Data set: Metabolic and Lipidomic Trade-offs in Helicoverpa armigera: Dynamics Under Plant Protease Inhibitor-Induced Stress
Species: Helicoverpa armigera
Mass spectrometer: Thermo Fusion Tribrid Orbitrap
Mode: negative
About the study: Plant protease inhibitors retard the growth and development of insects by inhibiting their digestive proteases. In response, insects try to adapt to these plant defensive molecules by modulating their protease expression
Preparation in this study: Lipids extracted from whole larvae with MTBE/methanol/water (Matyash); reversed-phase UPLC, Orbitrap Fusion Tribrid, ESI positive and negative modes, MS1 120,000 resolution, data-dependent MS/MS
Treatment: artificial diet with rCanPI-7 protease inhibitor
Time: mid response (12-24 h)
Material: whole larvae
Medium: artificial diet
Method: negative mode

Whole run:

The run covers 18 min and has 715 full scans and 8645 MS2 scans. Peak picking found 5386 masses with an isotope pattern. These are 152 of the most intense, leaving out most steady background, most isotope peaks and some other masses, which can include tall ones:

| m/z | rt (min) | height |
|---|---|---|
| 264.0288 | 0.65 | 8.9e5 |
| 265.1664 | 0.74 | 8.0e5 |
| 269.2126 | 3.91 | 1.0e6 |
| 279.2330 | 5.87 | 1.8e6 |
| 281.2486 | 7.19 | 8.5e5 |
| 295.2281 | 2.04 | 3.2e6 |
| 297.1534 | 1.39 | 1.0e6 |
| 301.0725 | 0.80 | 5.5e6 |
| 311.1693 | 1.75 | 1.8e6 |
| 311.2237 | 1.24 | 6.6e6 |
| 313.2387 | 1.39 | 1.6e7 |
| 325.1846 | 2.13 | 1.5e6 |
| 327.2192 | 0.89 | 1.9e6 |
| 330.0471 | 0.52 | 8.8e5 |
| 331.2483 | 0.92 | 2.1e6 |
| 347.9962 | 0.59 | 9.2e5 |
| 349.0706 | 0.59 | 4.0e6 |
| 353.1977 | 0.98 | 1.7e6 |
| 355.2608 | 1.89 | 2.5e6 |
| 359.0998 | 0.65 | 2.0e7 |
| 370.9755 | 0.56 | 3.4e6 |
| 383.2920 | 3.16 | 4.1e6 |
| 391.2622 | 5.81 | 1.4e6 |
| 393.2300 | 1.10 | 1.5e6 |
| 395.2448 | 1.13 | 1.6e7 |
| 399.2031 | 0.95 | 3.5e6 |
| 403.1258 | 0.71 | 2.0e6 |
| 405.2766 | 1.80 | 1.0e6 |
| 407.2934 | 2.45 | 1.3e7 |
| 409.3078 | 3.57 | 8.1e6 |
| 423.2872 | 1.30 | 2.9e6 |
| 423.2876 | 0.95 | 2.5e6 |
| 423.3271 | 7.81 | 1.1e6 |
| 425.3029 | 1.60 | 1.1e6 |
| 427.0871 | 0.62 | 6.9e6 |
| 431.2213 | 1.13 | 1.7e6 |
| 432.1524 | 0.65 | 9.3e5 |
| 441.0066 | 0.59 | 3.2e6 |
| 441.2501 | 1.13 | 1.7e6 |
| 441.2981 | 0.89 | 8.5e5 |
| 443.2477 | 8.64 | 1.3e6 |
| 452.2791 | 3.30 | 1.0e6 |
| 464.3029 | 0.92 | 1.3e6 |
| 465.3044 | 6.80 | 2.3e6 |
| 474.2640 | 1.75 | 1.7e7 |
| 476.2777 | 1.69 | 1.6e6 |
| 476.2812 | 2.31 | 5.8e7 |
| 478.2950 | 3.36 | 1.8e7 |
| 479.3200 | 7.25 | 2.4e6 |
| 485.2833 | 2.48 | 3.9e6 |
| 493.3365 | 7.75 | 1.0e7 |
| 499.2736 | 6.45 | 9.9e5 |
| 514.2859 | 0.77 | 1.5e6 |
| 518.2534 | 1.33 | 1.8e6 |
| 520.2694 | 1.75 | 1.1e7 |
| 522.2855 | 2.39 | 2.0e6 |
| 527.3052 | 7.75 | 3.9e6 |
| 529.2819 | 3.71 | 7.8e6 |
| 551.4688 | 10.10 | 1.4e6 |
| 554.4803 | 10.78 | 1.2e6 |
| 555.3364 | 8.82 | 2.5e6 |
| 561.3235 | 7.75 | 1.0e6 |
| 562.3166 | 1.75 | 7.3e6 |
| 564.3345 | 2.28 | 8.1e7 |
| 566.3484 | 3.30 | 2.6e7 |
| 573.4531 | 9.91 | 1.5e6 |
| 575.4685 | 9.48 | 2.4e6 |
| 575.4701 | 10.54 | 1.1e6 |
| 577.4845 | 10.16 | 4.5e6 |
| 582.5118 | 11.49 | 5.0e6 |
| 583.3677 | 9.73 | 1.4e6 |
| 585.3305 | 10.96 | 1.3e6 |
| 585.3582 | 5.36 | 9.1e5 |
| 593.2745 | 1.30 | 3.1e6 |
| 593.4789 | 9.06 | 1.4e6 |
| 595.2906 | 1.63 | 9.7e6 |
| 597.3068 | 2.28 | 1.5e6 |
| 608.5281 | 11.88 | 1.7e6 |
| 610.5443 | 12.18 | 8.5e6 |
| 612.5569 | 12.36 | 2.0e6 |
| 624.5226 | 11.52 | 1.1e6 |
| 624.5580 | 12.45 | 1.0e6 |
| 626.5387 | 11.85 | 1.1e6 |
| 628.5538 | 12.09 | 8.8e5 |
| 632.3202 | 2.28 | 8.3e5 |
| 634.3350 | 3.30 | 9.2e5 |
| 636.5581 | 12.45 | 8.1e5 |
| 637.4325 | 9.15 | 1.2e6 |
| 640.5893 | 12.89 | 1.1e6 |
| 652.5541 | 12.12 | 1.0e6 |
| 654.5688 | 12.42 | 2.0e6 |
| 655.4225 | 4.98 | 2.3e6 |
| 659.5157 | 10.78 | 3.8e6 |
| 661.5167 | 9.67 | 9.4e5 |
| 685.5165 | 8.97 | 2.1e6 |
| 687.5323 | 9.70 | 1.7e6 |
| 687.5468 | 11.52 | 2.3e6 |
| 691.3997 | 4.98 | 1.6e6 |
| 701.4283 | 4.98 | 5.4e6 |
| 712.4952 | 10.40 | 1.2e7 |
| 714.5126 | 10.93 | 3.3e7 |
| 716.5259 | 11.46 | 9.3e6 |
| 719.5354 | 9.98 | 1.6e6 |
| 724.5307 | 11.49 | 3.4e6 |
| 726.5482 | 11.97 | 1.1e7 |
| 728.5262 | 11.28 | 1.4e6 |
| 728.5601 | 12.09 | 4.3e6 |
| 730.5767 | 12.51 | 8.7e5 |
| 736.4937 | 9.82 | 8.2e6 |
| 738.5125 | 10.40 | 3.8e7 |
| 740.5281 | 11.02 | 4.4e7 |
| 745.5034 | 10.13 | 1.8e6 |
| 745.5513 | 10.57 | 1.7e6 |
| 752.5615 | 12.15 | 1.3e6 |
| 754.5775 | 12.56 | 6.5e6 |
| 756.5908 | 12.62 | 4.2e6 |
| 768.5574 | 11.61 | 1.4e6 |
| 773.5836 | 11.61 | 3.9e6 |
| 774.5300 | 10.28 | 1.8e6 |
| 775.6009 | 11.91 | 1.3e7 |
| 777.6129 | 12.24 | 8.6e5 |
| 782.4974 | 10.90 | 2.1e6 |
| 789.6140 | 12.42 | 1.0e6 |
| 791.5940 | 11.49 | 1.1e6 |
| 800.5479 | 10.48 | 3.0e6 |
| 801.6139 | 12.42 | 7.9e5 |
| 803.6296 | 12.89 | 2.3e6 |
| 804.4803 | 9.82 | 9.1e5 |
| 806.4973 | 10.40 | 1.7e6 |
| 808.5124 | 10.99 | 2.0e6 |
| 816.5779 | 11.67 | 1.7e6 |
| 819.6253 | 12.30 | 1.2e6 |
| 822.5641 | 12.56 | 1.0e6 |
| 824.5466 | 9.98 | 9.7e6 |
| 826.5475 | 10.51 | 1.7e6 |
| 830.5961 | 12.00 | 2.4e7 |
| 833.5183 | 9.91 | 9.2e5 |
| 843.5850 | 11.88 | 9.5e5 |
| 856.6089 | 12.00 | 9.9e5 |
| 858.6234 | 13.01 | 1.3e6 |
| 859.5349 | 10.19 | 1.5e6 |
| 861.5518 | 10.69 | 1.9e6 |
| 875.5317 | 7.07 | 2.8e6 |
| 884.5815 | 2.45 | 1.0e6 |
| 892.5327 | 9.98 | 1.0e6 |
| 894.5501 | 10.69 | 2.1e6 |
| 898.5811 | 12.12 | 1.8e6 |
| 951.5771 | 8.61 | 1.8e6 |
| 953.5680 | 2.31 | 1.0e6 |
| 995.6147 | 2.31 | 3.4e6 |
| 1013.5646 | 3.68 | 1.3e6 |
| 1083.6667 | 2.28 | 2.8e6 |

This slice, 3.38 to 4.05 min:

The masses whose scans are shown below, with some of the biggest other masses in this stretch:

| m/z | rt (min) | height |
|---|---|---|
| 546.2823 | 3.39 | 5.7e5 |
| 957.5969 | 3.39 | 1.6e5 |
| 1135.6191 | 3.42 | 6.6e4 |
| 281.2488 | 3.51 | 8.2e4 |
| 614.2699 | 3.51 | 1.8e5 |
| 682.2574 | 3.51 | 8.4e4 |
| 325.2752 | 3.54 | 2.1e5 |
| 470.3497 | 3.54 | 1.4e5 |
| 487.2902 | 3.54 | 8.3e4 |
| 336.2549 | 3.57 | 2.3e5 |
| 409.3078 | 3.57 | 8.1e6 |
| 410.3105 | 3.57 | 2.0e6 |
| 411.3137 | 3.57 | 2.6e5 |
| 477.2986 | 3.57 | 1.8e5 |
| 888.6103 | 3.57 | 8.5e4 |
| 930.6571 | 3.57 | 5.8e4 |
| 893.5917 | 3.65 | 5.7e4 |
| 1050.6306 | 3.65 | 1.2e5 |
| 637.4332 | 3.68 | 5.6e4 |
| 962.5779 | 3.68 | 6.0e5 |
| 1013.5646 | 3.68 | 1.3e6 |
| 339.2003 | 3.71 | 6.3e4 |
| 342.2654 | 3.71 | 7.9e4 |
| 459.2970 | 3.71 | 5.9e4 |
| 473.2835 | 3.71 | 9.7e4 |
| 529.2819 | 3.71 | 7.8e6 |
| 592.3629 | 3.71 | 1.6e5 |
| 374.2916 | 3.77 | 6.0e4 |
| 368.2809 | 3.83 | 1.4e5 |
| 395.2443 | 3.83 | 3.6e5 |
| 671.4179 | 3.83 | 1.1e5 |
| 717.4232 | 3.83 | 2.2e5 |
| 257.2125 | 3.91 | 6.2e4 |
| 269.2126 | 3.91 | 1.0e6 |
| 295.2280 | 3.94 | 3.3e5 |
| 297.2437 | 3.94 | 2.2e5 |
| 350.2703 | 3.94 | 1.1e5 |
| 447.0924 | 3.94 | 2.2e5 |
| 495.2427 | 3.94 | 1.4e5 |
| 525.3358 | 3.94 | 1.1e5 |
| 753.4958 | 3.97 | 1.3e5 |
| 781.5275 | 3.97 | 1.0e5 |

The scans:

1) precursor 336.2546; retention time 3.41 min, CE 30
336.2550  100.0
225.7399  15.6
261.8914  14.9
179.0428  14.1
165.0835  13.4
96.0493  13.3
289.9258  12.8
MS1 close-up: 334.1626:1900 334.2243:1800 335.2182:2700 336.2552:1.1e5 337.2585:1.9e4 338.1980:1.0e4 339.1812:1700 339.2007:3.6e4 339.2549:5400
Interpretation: Tentative composition C20H34NO3-. This scan alone may not settle the call.

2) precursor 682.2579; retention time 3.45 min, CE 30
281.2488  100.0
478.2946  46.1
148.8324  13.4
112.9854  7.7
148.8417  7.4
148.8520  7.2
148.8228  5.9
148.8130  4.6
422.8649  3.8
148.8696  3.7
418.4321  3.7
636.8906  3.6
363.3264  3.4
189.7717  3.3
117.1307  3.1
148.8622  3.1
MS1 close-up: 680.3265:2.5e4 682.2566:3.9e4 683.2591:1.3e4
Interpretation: Tentative formulas, best first: C28H44NO18- 0.49.

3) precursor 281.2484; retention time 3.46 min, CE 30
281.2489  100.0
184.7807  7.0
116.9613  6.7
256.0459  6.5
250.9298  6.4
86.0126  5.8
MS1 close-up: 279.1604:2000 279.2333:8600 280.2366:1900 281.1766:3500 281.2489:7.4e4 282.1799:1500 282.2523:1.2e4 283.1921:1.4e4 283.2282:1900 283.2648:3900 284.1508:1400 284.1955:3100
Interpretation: Tentative composition C18H33O2-. May be an in-source fragment.

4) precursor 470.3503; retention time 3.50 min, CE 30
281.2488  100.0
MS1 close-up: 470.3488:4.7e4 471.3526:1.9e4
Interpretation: Tentative composition C26H48NO6-.
Peak formulas, by exact mass: m/z 281.2488 C18H33O2-

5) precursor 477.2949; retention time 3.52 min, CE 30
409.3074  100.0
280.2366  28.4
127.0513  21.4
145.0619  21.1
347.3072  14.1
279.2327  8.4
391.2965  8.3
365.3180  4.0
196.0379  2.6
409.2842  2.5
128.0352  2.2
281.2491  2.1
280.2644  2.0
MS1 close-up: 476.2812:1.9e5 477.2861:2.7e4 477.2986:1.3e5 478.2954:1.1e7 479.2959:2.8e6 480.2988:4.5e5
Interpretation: No confident match or formula.

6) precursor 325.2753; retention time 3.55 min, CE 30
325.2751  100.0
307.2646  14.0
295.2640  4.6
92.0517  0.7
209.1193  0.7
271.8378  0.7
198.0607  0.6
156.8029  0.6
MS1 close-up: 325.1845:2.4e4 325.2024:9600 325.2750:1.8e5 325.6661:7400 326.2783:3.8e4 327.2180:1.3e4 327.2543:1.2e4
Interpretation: Tentatively the lipid FA 20:1;O (C20H38O3, [M-H]-).
Peak formulas, by exact mass: m/z 295.2640 C19H35O2- loss of CH2O; m/z 307.2646 C20H35O2- loss of H2O; m/z 325.2751 precursor

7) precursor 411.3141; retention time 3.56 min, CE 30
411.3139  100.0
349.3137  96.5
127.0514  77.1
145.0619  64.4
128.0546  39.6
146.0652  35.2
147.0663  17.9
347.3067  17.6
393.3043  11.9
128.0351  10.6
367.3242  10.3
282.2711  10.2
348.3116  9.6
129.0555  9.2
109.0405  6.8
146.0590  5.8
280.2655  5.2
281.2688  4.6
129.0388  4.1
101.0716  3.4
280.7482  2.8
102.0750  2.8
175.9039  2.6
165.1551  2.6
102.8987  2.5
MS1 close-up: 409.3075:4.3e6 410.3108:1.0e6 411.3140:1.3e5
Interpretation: Losses from the precursor: H2O to 393.3043, CO2 to 367.3242, C5H7NO3 to 282.2711.

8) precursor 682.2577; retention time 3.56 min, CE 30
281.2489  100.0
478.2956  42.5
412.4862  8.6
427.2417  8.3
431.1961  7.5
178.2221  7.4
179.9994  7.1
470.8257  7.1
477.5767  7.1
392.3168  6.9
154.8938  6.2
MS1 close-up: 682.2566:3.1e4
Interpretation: Tentative formulas, best first: C32H46NO11P2- 0.11.

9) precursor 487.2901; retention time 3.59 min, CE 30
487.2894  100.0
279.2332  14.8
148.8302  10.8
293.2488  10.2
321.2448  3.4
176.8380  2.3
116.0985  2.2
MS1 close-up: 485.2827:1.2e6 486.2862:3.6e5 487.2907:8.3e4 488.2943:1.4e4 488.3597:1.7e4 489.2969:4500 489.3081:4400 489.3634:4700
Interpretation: Tentative composition C25H43O9-. This scan alone may not settle the call.

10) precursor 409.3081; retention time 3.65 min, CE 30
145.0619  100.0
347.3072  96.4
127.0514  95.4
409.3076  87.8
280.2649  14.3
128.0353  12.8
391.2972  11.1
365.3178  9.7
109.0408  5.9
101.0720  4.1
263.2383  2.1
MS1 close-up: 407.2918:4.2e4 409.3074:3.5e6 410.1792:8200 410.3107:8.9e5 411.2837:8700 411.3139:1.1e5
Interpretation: The ion is C23H41N2O4-. Class: Carboxylic acids and derivatives.
Peak formulas, by exact mass: m/z 101.0720 C4H9N2O-; m/z 109.0408 C5H5N2O-; m/z 127.0514 C5H7N2O2-; m/z 128.0353 C5H6NO3-; m/z 145.0619 C5H9N2O3-; m/z 280.2649 C18H34NO-; m/z 347.3072 C22H39N2O- loss of CH2O3; m/z 365.3178 C22H41N2O2- loss of CO2; m/z 391.2972 C23H39N2O3- loss of H2O; m/z 409.3076 precursor

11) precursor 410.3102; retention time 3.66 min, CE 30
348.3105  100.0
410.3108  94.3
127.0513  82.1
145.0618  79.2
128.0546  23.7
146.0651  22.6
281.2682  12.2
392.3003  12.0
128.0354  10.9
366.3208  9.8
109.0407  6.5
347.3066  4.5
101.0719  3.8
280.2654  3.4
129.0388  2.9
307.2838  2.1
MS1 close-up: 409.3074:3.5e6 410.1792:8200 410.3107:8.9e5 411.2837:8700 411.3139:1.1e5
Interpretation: The ion is C23H41N2O4-. Class: Carboxylic acids and derivatives. What was isolated is the M+1 isotope of that ion.

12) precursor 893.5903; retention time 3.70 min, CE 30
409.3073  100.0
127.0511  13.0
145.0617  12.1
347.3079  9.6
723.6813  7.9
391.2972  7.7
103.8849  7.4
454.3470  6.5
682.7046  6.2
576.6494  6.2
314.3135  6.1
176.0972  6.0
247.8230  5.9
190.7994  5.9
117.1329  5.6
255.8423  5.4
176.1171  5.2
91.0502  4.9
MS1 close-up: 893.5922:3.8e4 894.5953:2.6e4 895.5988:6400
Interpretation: No annotation.

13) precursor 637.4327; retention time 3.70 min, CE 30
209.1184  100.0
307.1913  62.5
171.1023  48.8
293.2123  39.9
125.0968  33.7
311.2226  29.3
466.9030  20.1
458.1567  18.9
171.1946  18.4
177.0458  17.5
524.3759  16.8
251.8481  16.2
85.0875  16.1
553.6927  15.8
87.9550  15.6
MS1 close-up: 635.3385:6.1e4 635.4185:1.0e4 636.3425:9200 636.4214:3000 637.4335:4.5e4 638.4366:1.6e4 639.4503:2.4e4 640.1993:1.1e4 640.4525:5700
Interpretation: Tentative composition C36H61O9-.
Peak formulas, by exact mass: m/z 125.0968 C8H13O-; m/z 171.1023 C9H15O3-; m/z 209.1184 C12H17O3-; m/z 293.2123 C18H29O3-; m/z 307.1913 C18H27O4-; m/z 311.2226 C18H31O4-

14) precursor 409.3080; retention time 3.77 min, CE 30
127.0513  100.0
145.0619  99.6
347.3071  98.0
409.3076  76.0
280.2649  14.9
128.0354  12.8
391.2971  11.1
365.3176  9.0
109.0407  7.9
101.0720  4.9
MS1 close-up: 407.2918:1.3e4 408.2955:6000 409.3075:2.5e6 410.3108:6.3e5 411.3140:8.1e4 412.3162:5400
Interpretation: The ion is C23H41N2O4-. Class: Carboxylic acids and derivatives.
Peak formulas, by exact mass: m/z 101.0720 C4H9N2O-; m/z 109.0407 C5H5N2O-; m/z 127.0513 C5H7N2O2-; m/z 128.0354 C5H6NO3-; m/z 145.0619 C5H9N2O3-; m/z 280.2649 C18H34NO-; m/z 347.3071 C22H39N2O- loss of CH2O3; m/z 365.3176 C22H41N2O2- loss of CO2; m/z 391.2971 C23H39N2O3- loss of H2O; m/z 409.3076 precursor

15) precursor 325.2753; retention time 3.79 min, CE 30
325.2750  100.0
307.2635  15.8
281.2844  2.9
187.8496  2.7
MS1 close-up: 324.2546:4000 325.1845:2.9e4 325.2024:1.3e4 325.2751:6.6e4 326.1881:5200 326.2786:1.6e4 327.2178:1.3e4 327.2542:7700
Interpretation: The ion is C20H37O3-.
Peak formulas, by exact mass: m/z 281.2844 C19H37O- loss of CO2; m/z 307.2635 C20H35O2- loss of H2O; m/z 325.2750 precursor

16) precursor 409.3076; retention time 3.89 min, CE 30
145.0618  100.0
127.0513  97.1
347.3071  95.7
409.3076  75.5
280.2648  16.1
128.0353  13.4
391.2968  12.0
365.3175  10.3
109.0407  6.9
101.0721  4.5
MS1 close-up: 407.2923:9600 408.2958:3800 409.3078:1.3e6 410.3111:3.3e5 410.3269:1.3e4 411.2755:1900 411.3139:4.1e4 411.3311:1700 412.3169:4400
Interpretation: The ion is C23H41N2O4-. Class: Carboxylic acids and derivatives.
Peak formulas, by exact mass: m/z 101.0721 C4H9N2O-; m/z 109.0407 C5H5N2O-; m/z 127.0513 C5H7N2O2-; m/z 128.0353 C5H6NO3-; m/z 145.0618 C5H9N2O3-; m/z 280.2648 C18H34NO-; m/z 347.3071 C22H39N2O- loss of CH2O3; m/z 365.3175 C22H41N2O2- loss of CO2; m/z 391.2968 C23H39N2O3- loss of H2O; m/z 409.3076 precursor

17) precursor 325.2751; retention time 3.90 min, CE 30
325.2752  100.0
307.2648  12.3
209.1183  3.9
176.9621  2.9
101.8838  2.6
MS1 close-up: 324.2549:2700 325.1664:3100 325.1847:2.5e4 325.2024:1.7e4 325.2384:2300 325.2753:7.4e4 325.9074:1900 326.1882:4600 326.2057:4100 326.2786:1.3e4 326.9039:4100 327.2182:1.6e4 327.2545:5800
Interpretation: The ion is C20H37O3-.
Candidates for C20H38O3 [M-H]-, with the chance of each: 8% 16-(3-ethyloxiran-2-yl)hexadecanoic acid, CCC1OC1CCCCCCCCCCCCCCCC(=O)O; 6% 15-oxoicosanoic acid, CCCCCC(=O)CCCCCCCCCCCCCC(=O)O; 86% something else
Peak formulas, by exact mass: m/z 307.2648 C20H35O2- loss of H2O; m/z 325.2752 precursor

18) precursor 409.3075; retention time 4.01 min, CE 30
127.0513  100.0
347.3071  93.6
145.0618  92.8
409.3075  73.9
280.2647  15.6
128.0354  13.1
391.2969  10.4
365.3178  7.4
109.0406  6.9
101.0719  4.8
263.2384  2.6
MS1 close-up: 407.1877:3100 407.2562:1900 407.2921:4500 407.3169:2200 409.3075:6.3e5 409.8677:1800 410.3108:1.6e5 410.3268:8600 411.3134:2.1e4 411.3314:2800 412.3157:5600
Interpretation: Tentatively the lipid FA 18:1 amide of glutamine (C23H42N2O4, [M-H]-).
Peak formulas, by exact mass: m/z 101.0719 C4H9N2O-; m/z 109.0406 C5H5N2O-; m/z 127.0513 C5H7N2O2-; m/z 128.0354 C5H6NO3-; m/z 145.0618 C5H9N2O3-; m/z 280.2647 C18H34NO-; m/z 347.3071 C22H39N2O- loss of CH2O3; m/z 365.3178 C22H41N2O2- loss of CO2; m/z 391.2969 C23H39N2O3- loss of H2O; m/z 409.3075 precursor

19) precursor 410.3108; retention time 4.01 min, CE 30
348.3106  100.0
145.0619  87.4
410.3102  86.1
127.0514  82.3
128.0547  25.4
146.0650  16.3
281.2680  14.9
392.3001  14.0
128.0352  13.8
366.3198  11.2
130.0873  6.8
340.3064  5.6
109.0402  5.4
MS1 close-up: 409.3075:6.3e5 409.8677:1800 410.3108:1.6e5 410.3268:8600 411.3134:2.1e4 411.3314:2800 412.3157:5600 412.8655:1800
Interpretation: The ion is C23H41N2O4-. Class: Carboxylic acids and derivatives. What was isolated is the M+1 isotope of that ion.

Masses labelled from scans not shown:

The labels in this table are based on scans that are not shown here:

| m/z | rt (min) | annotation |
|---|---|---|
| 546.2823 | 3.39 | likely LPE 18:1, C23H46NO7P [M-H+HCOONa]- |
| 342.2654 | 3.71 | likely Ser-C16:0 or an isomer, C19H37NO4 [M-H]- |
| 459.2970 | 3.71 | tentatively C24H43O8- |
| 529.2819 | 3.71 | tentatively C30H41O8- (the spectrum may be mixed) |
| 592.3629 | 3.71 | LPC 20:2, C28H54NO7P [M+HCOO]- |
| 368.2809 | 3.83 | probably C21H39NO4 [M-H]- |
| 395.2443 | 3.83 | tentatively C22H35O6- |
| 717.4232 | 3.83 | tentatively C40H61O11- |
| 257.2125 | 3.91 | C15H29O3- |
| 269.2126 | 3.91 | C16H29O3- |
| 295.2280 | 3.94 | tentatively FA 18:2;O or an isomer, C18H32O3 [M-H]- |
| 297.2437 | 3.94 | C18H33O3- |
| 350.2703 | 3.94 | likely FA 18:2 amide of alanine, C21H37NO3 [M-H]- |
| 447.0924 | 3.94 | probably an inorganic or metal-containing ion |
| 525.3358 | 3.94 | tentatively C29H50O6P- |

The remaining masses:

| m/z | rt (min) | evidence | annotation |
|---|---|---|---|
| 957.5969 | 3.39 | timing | probably [2M-H]- of the molecule that gives 546.2823 (likely LPE 18:1) |
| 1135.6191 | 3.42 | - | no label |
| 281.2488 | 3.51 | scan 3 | tentatively C18H33O2- |
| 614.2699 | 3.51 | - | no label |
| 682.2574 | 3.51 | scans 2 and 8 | no label |
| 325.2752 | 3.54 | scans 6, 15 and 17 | tentatively FA 20:1;O, C20H38O3 [M-H]- |
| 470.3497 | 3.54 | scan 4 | tentatively C26H48NO6- |
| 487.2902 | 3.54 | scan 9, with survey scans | probably an isotope peak of 486.2863, and not the ion that its scan alone suggests |
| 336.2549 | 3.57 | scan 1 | tentatively C20H34NO3- |
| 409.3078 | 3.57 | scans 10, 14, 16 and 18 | tentatively FA 18:1 amide of glutamine, C23H42N2O4 [M-H]- |
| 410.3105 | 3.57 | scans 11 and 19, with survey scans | probably an isotope peak of 409.3078 |
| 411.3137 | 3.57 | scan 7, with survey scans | probably an isotope peak of 409.3078 |
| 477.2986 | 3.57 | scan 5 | no label |
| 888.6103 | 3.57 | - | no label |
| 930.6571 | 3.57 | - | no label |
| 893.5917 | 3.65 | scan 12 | no label |
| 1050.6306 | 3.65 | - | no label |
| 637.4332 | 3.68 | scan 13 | tentatively C36H61O9- |
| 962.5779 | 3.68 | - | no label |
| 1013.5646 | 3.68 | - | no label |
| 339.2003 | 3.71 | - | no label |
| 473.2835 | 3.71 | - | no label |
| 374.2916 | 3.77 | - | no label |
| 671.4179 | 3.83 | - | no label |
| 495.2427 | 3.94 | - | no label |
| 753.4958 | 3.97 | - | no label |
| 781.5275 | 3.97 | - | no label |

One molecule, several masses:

- At 3.39 min, 2 masses probably come from one molecule, likely LPE 18:1 (C23H46NO7P): 546.2823 [M-H+HCOONa]- and 957.5969 [2M-H]-.